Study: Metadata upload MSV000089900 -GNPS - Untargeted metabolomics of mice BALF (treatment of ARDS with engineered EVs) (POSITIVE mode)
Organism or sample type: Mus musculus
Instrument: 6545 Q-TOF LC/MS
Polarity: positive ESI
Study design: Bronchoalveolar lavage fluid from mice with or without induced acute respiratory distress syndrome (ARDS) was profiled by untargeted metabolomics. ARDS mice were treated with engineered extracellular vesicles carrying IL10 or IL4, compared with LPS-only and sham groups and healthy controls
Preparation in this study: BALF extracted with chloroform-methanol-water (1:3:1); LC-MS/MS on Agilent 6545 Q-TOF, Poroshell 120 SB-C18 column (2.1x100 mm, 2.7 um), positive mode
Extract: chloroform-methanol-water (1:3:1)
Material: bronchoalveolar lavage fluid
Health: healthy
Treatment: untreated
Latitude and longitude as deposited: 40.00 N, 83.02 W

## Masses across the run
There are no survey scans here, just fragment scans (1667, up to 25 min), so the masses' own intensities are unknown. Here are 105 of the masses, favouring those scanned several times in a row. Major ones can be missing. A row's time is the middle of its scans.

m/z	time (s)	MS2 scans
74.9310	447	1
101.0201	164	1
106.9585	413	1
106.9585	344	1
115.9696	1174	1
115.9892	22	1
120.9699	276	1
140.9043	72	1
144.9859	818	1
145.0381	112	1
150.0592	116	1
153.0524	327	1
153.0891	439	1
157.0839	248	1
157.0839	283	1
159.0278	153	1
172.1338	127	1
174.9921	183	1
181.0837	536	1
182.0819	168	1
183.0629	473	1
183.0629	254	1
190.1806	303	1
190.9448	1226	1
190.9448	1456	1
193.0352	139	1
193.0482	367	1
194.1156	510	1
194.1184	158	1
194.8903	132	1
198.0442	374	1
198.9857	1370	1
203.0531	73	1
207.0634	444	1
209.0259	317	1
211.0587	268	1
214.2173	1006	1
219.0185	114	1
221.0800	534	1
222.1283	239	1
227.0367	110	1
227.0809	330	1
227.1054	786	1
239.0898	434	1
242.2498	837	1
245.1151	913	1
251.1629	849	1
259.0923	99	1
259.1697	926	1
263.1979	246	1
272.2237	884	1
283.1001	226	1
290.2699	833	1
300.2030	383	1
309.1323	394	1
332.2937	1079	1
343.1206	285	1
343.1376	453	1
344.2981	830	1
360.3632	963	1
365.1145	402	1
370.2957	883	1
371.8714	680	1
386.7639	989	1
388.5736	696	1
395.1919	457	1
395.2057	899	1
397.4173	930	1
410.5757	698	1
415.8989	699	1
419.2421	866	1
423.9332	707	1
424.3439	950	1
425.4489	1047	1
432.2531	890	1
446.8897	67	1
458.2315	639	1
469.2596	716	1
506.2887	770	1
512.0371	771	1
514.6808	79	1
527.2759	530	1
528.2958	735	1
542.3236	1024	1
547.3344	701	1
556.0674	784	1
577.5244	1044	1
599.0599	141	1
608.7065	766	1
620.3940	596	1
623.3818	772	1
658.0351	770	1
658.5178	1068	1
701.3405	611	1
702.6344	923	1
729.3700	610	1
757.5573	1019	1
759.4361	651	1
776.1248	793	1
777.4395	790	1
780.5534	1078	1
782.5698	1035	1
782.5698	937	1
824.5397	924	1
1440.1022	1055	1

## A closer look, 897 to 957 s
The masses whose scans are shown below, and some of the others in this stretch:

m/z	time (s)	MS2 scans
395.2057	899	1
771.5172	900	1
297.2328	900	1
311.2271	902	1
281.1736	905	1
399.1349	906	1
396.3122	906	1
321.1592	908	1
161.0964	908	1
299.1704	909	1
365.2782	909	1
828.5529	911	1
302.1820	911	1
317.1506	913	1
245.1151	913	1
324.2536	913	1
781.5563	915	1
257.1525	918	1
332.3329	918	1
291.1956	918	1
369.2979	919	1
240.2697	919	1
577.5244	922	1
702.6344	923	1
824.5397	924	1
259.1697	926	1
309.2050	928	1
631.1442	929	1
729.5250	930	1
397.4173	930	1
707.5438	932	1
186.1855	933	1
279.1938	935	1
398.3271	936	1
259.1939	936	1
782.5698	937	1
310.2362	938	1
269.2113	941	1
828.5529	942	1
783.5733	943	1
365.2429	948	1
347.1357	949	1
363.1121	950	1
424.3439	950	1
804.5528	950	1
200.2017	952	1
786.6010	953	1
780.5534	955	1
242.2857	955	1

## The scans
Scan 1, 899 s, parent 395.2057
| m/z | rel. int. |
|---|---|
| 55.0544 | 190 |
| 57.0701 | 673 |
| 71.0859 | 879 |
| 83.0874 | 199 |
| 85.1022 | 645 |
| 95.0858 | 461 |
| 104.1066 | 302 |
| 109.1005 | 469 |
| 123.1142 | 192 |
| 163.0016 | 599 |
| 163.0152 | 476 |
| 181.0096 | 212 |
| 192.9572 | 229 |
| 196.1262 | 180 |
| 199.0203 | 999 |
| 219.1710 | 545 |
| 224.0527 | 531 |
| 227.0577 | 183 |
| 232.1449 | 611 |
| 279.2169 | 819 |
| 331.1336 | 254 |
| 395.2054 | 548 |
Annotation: Losses from the precursor: C6H8O6 to 219.1710.

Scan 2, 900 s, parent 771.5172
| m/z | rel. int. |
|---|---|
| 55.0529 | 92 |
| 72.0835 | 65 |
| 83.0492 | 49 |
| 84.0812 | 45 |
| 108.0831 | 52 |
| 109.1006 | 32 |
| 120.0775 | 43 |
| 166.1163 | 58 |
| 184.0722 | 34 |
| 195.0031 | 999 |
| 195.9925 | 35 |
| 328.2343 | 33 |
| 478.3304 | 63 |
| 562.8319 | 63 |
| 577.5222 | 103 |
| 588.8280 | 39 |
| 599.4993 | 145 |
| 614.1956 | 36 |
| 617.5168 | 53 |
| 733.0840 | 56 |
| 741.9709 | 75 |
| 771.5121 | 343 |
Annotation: Tentative composition C40H77NaO10P+.
Peak formulas, by exact mass: 83.0492 C5H7O+; 195.0031 C3H9NaO6P+; 771.5121 precursor

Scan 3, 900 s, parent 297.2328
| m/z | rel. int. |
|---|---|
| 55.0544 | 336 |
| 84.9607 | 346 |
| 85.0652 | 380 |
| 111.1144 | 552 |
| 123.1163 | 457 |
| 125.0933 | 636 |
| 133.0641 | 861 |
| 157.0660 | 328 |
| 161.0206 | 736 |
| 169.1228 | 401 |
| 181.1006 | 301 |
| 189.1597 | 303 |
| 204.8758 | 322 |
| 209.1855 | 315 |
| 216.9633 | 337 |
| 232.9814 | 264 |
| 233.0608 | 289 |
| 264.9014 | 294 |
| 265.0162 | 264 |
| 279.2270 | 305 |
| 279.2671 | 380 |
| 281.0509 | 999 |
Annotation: Unknown.

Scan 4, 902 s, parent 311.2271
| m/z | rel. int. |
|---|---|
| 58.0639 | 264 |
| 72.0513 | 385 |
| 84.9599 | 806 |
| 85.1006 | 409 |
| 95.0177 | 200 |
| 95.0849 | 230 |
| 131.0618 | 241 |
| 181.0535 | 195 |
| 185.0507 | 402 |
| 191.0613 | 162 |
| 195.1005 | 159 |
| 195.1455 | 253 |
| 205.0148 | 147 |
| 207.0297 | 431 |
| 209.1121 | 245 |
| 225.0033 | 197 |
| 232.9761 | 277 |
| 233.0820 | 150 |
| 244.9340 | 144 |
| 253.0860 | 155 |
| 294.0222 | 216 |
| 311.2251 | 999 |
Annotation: Unknown.

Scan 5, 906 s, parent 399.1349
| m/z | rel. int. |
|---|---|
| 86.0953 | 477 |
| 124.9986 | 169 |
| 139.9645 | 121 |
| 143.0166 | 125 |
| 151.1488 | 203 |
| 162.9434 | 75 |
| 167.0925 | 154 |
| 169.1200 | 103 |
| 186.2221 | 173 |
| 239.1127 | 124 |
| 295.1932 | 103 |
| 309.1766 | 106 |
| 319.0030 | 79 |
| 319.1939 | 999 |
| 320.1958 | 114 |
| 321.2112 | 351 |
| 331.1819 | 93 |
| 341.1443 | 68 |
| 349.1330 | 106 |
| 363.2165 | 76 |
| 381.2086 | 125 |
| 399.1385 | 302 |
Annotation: Unassigned.

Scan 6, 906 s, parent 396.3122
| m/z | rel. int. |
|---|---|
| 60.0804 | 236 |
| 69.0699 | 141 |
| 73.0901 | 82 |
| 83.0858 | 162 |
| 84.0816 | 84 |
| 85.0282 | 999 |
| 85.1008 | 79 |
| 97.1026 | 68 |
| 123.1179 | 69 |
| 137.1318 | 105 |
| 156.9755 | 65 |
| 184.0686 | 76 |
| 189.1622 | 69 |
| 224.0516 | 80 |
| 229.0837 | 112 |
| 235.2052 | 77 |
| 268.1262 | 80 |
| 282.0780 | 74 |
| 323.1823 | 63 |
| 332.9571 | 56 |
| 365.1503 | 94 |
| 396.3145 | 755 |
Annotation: Composition C23H42NO4+; not identified further. Confidence 0.99. Likely class: Fatty Acyls.
Peak formulas, by exact mass: 60.0804 C3H10N+; 69.0699 C5H9+; 83.0858 C6H11+; 84.0816 C5H10N+; 85.0282 C4H5O2+; 85.1008 C6H13+; 123.1179 C9H15+; 235.2052 C16H27O+ (loss of C7H15NO3); 396.3145 precursor

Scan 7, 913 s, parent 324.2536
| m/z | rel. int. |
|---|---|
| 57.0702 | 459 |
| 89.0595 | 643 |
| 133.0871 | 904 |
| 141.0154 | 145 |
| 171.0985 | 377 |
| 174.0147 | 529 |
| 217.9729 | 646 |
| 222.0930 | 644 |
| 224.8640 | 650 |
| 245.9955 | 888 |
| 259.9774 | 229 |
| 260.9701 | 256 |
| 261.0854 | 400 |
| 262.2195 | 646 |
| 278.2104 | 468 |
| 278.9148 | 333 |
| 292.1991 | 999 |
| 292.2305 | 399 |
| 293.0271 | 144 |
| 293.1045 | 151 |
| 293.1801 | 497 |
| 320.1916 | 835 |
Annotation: Losses from the precursor: C2H6O to 278.2104.

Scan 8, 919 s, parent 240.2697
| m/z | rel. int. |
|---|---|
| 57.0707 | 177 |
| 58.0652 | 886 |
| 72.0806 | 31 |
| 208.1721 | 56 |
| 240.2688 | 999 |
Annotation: Likely formula C16H33N ([M+H]+, ion C16H34N+). Confidence 0.77.
Peak formulas, by exact mass: 57.0707 C4H9+ (loss of C12H25N); 58.0652 C3H8N+ (loss of C13H26); 240.2688 precursor

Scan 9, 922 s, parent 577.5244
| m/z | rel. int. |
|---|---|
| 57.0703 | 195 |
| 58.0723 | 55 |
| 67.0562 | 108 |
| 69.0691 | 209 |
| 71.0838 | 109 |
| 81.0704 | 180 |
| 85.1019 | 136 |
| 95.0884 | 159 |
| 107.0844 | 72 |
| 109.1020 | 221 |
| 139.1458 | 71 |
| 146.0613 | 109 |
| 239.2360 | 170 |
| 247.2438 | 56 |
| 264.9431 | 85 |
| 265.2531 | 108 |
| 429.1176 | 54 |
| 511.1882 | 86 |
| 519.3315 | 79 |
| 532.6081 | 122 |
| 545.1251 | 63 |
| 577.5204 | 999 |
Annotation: Tentative composition C37H69O4+.

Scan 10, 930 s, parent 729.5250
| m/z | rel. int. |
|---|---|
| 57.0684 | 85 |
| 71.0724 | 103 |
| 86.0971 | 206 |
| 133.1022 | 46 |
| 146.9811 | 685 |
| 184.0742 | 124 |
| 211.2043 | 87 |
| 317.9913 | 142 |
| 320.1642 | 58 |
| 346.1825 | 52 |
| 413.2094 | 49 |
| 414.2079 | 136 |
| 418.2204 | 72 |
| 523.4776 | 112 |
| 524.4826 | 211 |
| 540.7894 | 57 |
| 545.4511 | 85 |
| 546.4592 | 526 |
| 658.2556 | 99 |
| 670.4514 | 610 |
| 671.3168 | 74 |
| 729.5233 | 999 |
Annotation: Tentative composition C38H76NNaO8P+. What was isolated is the M+1 isotope of that ion.

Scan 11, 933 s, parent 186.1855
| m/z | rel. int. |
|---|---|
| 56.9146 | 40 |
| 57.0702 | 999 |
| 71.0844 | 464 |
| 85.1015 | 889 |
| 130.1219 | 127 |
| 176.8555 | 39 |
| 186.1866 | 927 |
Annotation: Composition C11H24NO+; not identified further. Confidence 1.00.
Peak formulas, by exact mass: 57.0702 C4H9+ (loss of C7H15NO); 85.1015 C6H13+ (loss of C5H11NO); 186.1866 precursor

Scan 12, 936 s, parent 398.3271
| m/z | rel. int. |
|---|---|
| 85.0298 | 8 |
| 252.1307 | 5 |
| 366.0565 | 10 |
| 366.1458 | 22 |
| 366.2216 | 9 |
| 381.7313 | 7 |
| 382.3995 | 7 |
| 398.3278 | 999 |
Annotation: Tentative composition C23H44NO4+. A better scan would help confirm this.

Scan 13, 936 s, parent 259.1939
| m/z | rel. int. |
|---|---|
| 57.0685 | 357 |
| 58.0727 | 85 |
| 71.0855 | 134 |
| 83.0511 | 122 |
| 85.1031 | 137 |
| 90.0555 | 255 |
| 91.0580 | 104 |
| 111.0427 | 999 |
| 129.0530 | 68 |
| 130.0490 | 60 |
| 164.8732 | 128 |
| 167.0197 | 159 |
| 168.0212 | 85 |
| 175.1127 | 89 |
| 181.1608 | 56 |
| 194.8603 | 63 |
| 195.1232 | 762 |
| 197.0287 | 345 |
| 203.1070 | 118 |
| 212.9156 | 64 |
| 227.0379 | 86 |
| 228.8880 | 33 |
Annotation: No annotation.

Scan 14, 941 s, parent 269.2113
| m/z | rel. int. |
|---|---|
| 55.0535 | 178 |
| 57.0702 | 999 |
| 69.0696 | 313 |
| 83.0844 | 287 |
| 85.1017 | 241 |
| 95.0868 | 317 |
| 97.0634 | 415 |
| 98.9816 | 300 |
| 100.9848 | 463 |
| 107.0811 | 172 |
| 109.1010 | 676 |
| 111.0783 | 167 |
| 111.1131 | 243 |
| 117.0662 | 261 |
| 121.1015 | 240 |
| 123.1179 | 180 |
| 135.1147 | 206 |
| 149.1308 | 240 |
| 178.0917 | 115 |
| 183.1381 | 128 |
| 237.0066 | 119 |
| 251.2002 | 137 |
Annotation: Composition C16H29O3+; not identified further. Confidence 0.96.
Peak formulas, by exact mass: 55.0535 C4H7+; 57.0702 C4H9+; 69.0696 C5H9+; 85.1017 C6H13+ (loss of C10H16O3); 95.0868 C7H11+ (loss of C9H18O3); 109.1010 C8H13+ (loss of C8H16O3); 121.1015 C9H13+ (loss of C7H16O3); 123.1179 C9H15+ (loss of C7H14O3); 183.1381 C11H19O2+ (loss of C5H10O); 251.2002 C16H27O2+ (loss of H2O)

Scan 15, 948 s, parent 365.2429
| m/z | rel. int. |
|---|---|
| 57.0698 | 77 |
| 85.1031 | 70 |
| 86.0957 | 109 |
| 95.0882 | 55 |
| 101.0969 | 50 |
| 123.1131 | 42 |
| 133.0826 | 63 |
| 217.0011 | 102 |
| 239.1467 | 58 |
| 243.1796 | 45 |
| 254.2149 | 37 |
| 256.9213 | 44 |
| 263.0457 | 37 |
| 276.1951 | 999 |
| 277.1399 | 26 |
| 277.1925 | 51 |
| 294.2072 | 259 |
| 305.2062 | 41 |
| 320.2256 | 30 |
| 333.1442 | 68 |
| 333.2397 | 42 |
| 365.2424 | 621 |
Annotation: Candidate ion formulas, none certain: C20H33N2O4+ 0.10.

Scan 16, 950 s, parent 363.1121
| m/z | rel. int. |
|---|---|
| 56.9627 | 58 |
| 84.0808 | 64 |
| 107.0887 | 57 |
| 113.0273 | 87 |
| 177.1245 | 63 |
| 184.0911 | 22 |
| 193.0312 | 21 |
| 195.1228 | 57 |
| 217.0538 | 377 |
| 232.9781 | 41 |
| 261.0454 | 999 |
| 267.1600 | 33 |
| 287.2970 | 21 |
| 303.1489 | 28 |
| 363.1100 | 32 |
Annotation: Losses from the precursor: C6H10O4 to 217.0538.

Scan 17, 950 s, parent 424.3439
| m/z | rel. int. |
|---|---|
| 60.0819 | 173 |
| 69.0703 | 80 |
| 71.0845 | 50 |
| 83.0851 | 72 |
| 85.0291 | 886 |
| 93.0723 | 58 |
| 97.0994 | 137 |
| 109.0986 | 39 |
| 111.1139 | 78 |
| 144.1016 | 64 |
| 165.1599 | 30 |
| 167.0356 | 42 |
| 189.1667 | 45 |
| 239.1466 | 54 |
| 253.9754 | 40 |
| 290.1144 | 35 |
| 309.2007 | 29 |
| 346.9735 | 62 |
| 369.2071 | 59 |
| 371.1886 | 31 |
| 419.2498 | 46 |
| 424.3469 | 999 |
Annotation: Candidate ion formulas, none certain: C25H46NO4+ 0.54. Under C25H46NO4+: assigned ions: 144.1016 C7H14NO2+, 85.0291 C4H5O2+, 83.0851 C6H11+, 69.0703 C5H9+, 60.0819 C3H10N+. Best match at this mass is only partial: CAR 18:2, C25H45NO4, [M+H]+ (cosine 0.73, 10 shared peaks).

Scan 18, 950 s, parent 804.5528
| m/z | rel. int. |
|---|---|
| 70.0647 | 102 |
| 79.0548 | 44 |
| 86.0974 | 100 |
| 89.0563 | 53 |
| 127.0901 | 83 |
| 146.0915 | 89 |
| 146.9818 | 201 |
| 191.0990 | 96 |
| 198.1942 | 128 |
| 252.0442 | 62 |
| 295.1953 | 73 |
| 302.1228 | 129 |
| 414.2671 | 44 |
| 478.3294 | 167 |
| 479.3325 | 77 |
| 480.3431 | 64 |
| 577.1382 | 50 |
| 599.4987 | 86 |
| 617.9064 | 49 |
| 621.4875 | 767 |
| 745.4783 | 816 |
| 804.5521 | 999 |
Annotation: Likely formula C44H80NO8P ([M+Na]+, ion C44H80NNaO8P+). Confidence 0.97. Likely class: Glycerophospholipids.
Peak formulas, by exact mass: 70.0647 C4H8N+; 79.0548 C6H7+; 86.0974 C5H12N+; 146.9818 C2H5NaO4P+; 745.4783 C41H71NaO8P+ (loss of C3H9N); 804.5521 precursor

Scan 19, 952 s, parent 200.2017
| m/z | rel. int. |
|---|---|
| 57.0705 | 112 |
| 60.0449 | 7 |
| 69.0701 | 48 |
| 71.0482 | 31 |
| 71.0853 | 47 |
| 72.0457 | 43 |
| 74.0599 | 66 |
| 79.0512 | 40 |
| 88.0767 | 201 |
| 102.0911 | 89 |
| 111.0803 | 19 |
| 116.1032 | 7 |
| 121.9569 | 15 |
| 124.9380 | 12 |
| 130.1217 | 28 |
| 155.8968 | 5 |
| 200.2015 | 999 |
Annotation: [M+H]+ of C12H25NO; probably Dodecanamide, CCCCCCCCCCCC(N)=O or a near isomer. Confidence 0.74. Likely class: Fatty Acyls.
Peak formulas, by exact mass: 57.0705 C4H9+ (loss of C8H17NO); 69.0701 C5H9+ (loss of C7H17NO); 71.0853 C5H11+ (loss of C7H15NO); 72.0457 C3H6NO+ (loss of C9H20); 74.0599 C3H8NO+ (loss of C9H18); 88.0767 C4H10NO+ (loss of C8H16); 102.0911 C5H12NO+ (loss of C7H14); 200.2015 precursor

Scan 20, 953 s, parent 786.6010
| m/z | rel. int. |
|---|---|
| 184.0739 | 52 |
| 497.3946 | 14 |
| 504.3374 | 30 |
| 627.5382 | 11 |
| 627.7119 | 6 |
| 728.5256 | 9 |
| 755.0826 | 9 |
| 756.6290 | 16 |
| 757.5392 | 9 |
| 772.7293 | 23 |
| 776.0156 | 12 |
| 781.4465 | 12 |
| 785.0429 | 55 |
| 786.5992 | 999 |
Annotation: PC 36:2, C44H84NO8P, [M+H]+; phosphatidylcholine by its class-specific fragments.
Peak formulas, by exact mass: 184.0739 C5H15NO4P+; 627.5382 C41H71O4+; 728.5256 C40H75NO8P+ (loss of C4H10); 786.5992 precursor

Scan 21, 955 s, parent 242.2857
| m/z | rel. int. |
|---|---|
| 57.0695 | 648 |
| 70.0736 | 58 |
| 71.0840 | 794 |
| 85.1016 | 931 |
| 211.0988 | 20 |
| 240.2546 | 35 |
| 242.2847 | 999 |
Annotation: Composition C16H36N+; not identified further. Confidence 1.00. Likely class: Organonitrogen compounds.
Peak formulas, by exact mass: 57.0695 C4H9+ (loss of C12H27N); 85.1016 C6H13+ (loss of C10H23N); 242.2847 precursor

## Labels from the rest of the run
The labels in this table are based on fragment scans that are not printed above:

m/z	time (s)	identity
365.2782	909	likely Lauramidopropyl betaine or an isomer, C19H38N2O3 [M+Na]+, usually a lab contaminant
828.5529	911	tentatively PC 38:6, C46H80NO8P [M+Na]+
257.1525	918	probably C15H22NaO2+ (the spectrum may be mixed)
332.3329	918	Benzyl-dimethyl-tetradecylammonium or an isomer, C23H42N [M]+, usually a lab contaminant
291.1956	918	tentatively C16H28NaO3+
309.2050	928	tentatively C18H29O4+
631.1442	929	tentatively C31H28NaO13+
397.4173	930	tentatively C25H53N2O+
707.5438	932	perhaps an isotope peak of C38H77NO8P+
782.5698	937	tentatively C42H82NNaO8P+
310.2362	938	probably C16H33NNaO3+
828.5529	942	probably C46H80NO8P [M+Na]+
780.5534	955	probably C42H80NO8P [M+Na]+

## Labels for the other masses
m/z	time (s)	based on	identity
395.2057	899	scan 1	unknown
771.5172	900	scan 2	tentatively C40H77NaO10P+
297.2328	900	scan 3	unknown
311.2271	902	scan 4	unknown
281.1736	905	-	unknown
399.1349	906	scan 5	unknown
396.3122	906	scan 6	C23H42NO4+
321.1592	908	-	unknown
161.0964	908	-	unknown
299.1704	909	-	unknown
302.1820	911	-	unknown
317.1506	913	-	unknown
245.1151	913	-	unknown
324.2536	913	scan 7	unknown
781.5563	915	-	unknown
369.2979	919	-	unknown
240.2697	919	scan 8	probably C16H33N [M+H]+
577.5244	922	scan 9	tentatively C37H69O4+
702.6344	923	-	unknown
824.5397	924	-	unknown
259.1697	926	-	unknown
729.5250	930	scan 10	perhaps an isotope peak of C38H76NNaO8P+
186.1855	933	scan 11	C11H24NO+
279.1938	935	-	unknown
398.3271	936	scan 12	tentatively C23H44NO4+
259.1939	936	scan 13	unknown
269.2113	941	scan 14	C16H29O3+
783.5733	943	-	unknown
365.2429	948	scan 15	unknown
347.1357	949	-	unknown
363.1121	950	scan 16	unknown
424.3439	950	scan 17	unknown
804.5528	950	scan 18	probably C44H80NO8P [M+Na]+
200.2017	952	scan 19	likely Dodecanamide or an isomer, C12H25NO [M+H]+, usually a lab contaminant
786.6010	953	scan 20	PC 36:2, C44H84NO8P [M+H]+
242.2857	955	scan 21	C16H36N+